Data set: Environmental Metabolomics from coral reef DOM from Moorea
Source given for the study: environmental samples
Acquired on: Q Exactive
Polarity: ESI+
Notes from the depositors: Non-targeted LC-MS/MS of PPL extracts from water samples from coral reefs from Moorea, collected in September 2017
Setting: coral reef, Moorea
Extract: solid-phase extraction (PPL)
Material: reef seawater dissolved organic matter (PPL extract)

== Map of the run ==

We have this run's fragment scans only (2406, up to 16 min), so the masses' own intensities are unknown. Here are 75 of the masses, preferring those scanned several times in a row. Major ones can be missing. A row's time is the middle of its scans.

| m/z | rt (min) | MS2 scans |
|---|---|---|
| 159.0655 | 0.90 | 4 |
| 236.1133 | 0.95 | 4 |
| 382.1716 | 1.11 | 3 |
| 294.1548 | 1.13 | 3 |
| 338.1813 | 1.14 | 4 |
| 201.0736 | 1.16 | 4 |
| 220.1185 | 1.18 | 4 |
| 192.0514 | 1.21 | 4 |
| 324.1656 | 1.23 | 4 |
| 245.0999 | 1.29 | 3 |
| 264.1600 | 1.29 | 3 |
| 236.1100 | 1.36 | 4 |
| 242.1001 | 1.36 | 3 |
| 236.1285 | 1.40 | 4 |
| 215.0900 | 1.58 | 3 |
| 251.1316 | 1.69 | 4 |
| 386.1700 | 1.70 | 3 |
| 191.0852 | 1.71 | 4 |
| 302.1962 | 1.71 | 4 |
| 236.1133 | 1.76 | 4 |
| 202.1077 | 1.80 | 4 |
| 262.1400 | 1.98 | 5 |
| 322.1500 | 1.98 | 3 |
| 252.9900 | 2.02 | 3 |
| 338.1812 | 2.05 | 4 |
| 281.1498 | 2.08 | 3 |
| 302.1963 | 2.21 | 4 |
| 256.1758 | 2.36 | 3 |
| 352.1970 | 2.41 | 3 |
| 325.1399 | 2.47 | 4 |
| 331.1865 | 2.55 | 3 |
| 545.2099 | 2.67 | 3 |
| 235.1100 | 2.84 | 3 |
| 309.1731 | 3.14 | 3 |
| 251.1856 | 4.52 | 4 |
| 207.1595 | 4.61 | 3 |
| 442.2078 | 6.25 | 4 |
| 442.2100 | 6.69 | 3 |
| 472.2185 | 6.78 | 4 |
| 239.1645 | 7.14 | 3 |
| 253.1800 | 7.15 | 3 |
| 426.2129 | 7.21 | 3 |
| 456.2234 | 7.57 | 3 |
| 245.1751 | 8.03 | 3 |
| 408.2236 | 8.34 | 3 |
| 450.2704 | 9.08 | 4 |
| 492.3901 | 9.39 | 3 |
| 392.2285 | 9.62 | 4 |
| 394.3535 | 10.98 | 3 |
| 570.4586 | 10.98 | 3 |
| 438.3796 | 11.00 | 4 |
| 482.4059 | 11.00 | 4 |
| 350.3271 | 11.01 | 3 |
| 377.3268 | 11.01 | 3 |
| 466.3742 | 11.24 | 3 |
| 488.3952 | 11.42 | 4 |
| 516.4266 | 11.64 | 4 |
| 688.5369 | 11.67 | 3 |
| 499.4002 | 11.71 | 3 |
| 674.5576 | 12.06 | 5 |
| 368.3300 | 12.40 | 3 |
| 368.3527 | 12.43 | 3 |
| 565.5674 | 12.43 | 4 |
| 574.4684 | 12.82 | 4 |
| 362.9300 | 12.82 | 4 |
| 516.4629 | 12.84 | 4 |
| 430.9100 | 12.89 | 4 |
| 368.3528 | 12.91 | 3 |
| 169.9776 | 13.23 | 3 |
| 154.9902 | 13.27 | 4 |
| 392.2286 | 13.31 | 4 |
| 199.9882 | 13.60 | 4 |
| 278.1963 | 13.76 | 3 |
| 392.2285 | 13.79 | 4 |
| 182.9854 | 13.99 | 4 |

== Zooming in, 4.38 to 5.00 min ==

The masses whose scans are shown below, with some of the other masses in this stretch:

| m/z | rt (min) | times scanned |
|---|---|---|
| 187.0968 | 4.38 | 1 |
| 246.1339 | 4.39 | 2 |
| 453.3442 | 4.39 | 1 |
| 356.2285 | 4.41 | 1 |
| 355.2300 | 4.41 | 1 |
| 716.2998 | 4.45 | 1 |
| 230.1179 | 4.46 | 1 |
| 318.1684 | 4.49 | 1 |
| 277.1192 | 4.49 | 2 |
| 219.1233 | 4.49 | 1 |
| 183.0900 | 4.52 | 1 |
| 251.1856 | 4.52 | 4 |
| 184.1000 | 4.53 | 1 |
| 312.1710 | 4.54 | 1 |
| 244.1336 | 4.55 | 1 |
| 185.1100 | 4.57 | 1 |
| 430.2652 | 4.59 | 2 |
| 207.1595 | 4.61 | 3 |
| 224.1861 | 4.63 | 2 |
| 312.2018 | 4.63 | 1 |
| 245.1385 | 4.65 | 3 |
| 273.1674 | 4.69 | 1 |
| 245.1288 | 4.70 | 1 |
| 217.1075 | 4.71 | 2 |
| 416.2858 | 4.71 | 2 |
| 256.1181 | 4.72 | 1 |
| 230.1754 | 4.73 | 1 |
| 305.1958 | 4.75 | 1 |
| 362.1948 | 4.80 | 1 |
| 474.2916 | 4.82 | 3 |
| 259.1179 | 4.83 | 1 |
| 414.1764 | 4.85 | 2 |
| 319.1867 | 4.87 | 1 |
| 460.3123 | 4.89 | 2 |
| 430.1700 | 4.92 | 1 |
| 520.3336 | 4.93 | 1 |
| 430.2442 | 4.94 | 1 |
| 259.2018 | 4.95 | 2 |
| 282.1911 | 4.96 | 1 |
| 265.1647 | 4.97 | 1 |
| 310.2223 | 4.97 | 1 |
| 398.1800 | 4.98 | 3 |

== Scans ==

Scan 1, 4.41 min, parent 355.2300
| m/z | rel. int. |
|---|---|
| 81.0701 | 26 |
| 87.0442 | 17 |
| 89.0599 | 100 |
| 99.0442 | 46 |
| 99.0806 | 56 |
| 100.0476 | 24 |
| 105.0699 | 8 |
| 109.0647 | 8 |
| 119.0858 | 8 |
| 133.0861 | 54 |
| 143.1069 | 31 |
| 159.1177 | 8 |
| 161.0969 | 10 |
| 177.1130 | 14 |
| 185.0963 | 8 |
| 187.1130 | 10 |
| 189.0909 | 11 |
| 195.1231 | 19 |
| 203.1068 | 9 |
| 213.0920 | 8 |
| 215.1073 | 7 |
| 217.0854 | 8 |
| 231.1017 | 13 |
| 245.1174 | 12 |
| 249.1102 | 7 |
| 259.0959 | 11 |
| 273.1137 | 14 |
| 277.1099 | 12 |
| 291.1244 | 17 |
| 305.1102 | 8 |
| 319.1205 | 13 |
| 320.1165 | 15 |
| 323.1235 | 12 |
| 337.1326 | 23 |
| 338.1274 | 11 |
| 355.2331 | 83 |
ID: Low-mass fragments fit 143.1069 C8H15O2+, 133.0861 C6H13O3+, 119.0858 C9H11+, 109.0647 C7H9O+, 105.0699 C8H9+, 99.0806 C6H11O+, 99.0442 C5H7O2+, 89.0599 C4H9O2+, 87.0442 C4H7O2+, 81.0701 C6H9+. No formula scored well. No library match.

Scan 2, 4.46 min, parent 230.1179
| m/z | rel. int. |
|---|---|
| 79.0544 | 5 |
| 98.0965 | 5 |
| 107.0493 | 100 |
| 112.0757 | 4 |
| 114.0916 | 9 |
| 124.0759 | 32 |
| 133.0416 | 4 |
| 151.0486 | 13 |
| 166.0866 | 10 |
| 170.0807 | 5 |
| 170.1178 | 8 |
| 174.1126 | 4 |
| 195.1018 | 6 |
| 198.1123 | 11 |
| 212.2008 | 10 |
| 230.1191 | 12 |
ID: Ion formula C14H16NO2+; adduct and structure open. A better scan would help confirm this.
Peak assignments:
- m/z 79.0544 C6H7+
- m/z 98.0965 C6H12N+
- m/z 107.0493 C7H7O+
- m/z 112.0757 C6H10NO+
- m/z 114.0916 C6H12NO+
- m/z 124.0759 C7H10NO+
- m/z 166.0866 C9H12NO2+
- m/z 230.1191 C14H16NO2+ (precursor)

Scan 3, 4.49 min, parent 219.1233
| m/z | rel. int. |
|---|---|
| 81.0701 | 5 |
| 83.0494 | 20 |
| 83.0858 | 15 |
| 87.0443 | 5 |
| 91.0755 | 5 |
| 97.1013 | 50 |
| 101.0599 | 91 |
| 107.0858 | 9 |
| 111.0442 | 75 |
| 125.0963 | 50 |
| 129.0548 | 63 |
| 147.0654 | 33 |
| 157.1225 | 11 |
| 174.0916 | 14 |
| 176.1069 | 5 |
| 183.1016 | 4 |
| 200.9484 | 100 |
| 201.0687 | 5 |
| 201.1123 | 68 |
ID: Ion formula C10H19O5+; adduct and structure open. Another ion of the same compound would help confirm this.
Peak assignments:
- m/z 81.0701 C6H9+
- m/z 83.0494 C5H7O+
- m/z 83.0858 C6H11+
- m/z 87.0443 C4H7O2+
- m/z 91.0755 C4H11O2+
- m/z 97.1013 C7H13+
- m/z 101.0599 C5H9O2+
- m/z 107.0858 C8H11+
- m/z 111.0442 C6H7O2+
- m/z 125.0963 C8H13O+
- m/z 129.0548 C6H9O3+
- m/z 147.0654 C6H11O4+
- m/z 157.1225 C9H17O2+
- m/z 183.1016 C10H15O3+
- m/z 201.1123 C10H17O4+

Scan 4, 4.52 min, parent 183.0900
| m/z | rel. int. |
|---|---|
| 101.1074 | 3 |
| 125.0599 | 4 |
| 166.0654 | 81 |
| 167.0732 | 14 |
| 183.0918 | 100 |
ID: Likely formula C12H10N2 ([M+H]+, ion C12H11N2+).
Peak assignments:
- m/z 166.0654 C12H8N+
- m/z 167.0732 C12H9N+•
- m/z 183.0918 C12H11N2+ (precursor)

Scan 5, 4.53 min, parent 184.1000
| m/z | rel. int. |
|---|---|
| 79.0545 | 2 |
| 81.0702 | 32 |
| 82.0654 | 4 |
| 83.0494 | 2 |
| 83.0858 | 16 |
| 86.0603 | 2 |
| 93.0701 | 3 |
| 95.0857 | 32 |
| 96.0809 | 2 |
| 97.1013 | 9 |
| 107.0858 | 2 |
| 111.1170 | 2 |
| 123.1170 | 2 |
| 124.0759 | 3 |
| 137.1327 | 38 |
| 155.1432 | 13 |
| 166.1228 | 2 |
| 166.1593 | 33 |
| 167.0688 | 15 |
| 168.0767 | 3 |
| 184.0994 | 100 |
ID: Low-mass fragments fit 137.1327 C10H17+. No formula scored well. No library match.

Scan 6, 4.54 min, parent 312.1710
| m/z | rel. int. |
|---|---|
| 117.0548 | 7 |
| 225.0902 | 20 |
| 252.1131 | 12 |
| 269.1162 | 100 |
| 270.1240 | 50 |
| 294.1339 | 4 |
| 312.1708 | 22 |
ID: Losses from the precursor: C3H6 to 270.1240. Ranked ion formulas (unconfirmed): C18H22N3O2+, score 0.89. Top candidate: [M+H]+ of C18H21N3O2. Under C18H22N3O2+: fragment formulas: 270.1240 C15H16N3O2+, 252.1131 C15H14N3O+. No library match.

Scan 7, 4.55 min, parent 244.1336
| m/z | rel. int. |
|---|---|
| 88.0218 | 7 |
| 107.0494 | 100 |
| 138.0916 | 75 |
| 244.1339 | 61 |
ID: Tentatively 2-[[(2-hydroxyphenyl)methyl-methylamino]methyl]phenol, CN(Cc1ccccc1O)Cc1ccccc1O or a related isomer (C15H17NO2, [M+H]+).
Candidates for C15H17NO2 [M+H]+, with the chance of each:
- 0.33 2-[[(2-hydroxyphenyl)methyl-methylamino]methyl]phenol, CN(Cc1ccccc1O)Cc1ccccc1O
- 0.67 something else
Peak assignments:
- m/z 107.0494 C7H7O+
- m/z 138.0916 C8H12NO+
- m/z 244.1339 C15H18NO2+ (precursor)

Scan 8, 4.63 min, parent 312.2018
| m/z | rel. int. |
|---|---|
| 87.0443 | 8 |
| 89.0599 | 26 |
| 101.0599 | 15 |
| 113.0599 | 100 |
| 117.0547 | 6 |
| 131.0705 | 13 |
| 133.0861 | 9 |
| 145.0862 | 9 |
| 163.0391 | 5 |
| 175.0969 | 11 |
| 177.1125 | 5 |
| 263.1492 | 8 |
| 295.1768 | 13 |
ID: Likely formula C13H26O7 ([M+NH4]+, ion C13H30NO7+). A better scan would help confirm this.
Peak assignments:
- m/z 87.0443 C4H7O2+
- m/z 89.0599 C4H9O2+
- m/z 101.0599 C5H9O2+
- m/z 113.0599 C6H9O2+
- m/z 117.0547 C5H9O3+
- m/z 131.0705 C6H11O3+
- m/z 133.0861 C6H13O3+
- m/z 145.0862 C7H13O3+
- m/z 177.1125 C8H17O4+
- m/z 263.1492 C12H23O6+

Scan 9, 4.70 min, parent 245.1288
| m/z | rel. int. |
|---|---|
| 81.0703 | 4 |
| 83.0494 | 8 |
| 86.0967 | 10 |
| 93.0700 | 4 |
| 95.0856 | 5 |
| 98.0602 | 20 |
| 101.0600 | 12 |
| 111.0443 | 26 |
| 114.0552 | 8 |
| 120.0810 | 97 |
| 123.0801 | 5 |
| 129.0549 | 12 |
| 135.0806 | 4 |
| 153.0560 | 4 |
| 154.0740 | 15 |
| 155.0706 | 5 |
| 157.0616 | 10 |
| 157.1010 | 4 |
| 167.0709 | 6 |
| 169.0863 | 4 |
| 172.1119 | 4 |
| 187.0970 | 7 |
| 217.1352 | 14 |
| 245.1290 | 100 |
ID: [M+H]+ of C14H16N2O2; probably cyclo(L-Phe-D-Pro), O=C1NC(Cc2ccccc2)C(=O)N2CCCC12 or a near isomer.
Peak assignments:
- m/z 81.0703 C6H9+
- m/z 83.0494 C5H7O+
- m/z 86.0967 C5H12N+
- m/z 93.0700 C7H9+
- m/z 95.0856 C7H11+
- m/z 98.0602 C5H8NO+
- m/z 101.0600 C5H9O2+
- m/z 111.0443 C6H7O2+
- m/z 114.0552 C5H8NO2+
- m/z 120.0810 C8H10N+
- m/z 123.0801 C8H11O+
- m/z 135.0806 C9H11O+
- m/z 154.0740 C7H10N2O2+•
- m/z 157.1010 C12H13+
- m/z 172.1119 C12H14N+
- m/z 245.1290 C14H17N2O2+ (precursor)

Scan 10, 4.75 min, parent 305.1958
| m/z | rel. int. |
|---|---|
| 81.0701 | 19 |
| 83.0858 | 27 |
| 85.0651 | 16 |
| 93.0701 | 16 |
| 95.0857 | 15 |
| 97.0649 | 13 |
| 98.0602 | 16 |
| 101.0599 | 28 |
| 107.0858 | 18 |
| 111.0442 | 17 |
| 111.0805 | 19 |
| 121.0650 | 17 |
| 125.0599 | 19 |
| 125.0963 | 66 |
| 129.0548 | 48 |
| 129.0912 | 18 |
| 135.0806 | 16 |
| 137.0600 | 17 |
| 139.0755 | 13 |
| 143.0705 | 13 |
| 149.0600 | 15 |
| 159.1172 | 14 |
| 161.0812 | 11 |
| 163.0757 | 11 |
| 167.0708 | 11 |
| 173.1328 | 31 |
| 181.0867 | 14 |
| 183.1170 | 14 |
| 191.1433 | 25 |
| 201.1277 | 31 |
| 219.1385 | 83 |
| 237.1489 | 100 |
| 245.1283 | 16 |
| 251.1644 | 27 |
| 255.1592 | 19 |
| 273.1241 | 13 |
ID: Likely formula C15H28O6 ([M+H]+, ion C15H29O6+).
Peak assignments:
- m/z 81.0701 C6H9+
- m/z 83.0858 C6H11+
- m/z 85.0651 C5H9O+
- m/z 93.0701 C7H9+
- m/z 95.0857 C7H11+
- m/z 97.0649 C6H9O+
- m/z 101.0599 C5H9O2+
- m/z 107.0858 C8H11+
- m/z 111.0442 C6H7O2+
- m/z 111.0805 C7H11O+
- m/z 121.0650 C8H9O+
- m/z 125.0599 C7H9O2+
- m/z 125.0963 C8H13O+
- m/z 129.0548 C6H9O3+
- m/z 129.0912 C7H13O2+
- m/z 135.0806 C9H11O+
- m/z 137.0600 C8H9O2+
- m/z 139.0755 C8H11O2+
- m/z 143.0705 C7H11O3+
- m/z 149.0600 C9H9O2+
- m/z 159.1172 C12H15+
- m/z 161.0812 C7H13O4+
- m/z 163.0757 C10H11O2+
- m/z 167.0708 C9H11O3+
- m/z 173.1328 C13H17+
- m/z 191.1433 C13H19O+
- m/z 201.1277 C14H17O+
- m/z 219.1385 C14H19O2+
- m/z 237.1489 C14H21O3+
- m/z 251.1644 C15H23O3+
- m/z 255.1592 C14H23O4+

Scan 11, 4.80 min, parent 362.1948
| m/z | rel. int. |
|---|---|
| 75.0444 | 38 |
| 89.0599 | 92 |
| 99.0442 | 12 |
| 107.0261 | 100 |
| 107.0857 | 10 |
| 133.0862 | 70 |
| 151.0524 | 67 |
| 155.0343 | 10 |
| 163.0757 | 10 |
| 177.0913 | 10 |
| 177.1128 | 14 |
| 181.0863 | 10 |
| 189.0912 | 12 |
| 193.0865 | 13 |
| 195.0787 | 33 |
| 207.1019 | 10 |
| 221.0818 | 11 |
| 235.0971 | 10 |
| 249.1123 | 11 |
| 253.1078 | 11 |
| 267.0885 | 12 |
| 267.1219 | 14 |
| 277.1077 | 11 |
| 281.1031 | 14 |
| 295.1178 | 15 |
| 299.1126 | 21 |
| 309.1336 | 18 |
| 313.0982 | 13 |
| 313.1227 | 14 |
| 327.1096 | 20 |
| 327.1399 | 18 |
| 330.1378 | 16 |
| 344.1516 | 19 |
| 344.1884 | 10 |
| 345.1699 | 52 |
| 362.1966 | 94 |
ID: Tentatively OCCOCCOCCOCCOCCOCCOCCCl or a related isomer (C14H29ClO7, [M+NH4]+).
Candidates for C14H29ClO7 [M+NH4]+, with the chance of each:
- 0.43 OCCOCCOCCOCCOCCOCCOCCCl
- 0.57 something else
Peak assignments:
- m/z 75.0444 C3H7O2+
- m/z 89.0599 C4H9O2+
- m/z 99.0442 C5H7O2+
- m/z 107.0261 C4H8ClO+
- m/z 107.0857 C8H11+
- m/z 133.0862 C6H13O3+
- m/z 151.0524 C6H12ClO2+
- m/z 163.0757 C10H11O2+
- m/z 177.0913 C11H13O2+
- m/z 177.1128 C8H17O4+
- m/z 181.0863 C10H13O3+
- m/z 195.0787 C8H16ClO3+
- m/z 362.1966 C14H33ClNO7+ (precursor)

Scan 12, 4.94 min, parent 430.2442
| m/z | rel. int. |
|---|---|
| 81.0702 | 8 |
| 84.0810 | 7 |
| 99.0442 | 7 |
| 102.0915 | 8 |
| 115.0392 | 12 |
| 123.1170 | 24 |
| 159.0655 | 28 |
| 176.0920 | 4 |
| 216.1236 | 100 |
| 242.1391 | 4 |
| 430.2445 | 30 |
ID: Ion formula C21H36NO8+; adduct and structure open. Class: Carboxylic acids and derivatives.
Peak assignments:
- m/z 81.0702 C6H9+
- m/z 84.0810 C5H10N+
- m/z 99.0442 C5H7O2+
- m/z 102.0915 C5H12NO+
- m/z 115.0392 C5H7O3+
- m/z 123.1170 C9H15+
- m/z 159.0655 C7H11O4+
- m/z 176.0920 C7H14NO4+
- m/z 216.1236 C10H18NO4+
- m/z 242.1391 C12H20NO4+
- m/z 430.2445 C21H36NO8+ (precursor)

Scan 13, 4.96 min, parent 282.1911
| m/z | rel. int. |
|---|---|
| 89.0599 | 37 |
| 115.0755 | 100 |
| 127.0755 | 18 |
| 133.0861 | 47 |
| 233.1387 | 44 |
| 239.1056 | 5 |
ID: Likely formula C12H24O6 ([M+NH4]+, ion C12H28NO6+).
Peak assignments:
- m/z 89.0599 C4H9O2+
- m/z 115.0755 C6H11O2+
- m/z 127.0755 C7H11O2+
- m/z 133.0861 C6H13O3+
- m/z 233.1387 C11H21O5+

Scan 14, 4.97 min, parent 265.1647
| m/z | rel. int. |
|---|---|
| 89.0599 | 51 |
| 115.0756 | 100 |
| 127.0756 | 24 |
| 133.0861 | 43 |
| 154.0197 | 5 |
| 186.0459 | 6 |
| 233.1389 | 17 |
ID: Comes out with scan 13, and together they fit one molecule, C12H24O6, as [M+NH4]+ there and [M+H]+ here. So this ion is probably C12H25O6+.
Peak assignments:
- m/z 89.0599 C4H9O2+
- m/z 115.0756 C6H11O2+
- m/z 127.0756 C7H11O2+
- m/z 133.0861 C6H13O3+
- m/z 233.1389 C11H21O5+

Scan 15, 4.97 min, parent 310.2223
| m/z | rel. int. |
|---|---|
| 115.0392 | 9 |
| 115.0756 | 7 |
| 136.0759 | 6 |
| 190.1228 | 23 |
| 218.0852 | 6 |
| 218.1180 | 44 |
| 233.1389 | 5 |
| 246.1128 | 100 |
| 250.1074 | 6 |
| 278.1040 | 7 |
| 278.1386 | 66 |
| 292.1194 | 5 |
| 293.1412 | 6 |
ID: No formula scored well. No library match.

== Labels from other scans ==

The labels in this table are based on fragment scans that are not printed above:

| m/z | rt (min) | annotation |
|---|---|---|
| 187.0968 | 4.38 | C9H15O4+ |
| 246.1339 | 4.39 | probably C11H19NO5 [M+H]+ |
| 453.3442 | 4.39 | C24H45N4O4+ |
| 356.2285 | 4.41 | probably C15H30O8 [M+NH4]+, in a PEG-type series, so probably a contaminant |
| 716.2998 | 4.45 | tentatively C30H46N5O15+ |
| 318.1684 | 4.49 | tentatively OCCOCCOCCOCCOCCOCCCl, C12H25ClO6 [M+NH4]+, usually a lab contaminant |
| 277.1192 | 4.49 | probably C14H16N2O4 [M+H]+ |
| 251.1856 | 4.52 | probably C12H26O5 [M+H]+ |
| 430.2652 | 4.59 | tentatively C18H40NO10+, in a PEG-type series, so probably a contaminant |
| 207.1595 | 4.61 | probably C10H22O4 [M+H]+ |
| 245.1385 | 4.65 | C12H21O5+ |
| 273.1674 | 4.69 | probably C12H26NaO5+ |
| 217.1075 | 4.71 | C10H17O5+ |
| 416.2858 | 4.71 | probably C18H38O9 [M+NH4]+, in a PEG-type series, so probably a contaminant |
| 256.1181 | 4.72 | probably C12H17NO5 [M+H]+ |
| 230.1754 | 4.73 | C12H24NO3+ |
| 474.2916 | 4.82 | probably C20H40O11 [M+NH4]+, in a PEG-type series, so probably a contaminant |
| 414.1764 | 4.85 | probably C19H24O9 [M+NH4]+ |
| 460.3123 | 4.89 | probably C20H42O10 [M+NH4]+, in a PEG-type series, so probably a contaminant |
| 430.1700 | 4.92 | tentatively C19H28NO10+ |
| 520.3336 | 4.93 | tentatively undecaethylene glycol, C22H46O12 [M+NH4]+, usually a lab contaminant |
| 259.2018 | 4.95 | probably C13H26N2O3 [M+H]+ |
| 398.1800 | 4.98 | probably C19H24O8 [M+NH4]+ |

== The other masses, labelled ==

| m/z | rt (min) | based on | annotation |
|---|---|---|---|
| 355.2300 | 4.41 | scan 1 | unknown |
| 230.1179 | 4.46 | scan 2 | probably C14H16NO2+ |
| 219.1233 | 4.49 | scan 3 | probably C10H19O5+ |
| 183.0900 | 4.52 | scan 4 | probably C12H10N2 [M+H]+ |
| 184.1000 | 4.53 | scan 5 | unknown |
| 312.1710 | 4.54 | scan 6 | unknown |
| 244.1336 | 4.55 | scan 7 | tentatively 2-[[(2-hydroxyphenyl)methyl-methylamino]methyl]phenol or an isomer, C15H17NO2 [M+H]+ |
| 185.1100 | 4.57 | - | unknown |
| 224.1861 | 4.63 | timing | probably [M+NH4]+ of the molecule that gives 207.1595 (C10H22O4) |
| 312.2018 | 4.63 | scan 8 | probably C13H26O7 [M+NH4]+, in a PEG-type series, so probably a contaminant |
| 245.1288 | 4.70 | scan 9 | likely cyclo(L-Phe-D-Pro) or an isomer, C14H16N2O2 [M+H]+ |
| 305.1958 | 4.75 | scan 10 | probably C15H28O6 [M+H]+ |
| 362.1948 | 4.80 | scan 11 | tentatively OCCOCCOCCOCCOCCOCCOCCCl or an isomer, C14H29ClO7 [M+NH4]+, usually a lab contaminant |
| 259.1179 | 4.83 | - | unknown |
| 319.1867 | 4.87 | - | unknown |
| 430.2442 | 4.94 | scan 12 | C21H36NO8+ |
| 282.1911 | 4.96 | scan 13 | probably C12H24O6 [M+NH4]+, in a PEG-type series, so probably a contaminant |
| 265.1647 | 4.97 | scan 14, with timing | probably [M+H]+ of the molecule that gives 282.1911 (C12H24O6), in a PEG-type series, so probably a contaminant |
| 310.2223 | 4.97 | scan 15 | unknown |

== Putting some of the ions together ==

- At 4.61 min, 2 masses probably come from one molecule, C10H22O4: 207.1595 [M+H]+ and 224.1861 [M+NH4]+.
- At 4.96 min, 2 masses probably come from one molecule, C12H24O6, in a PEG-type series, so probably a contaminant: 282.1911 [M+NH4]+ and 265.1647 [M+H]+.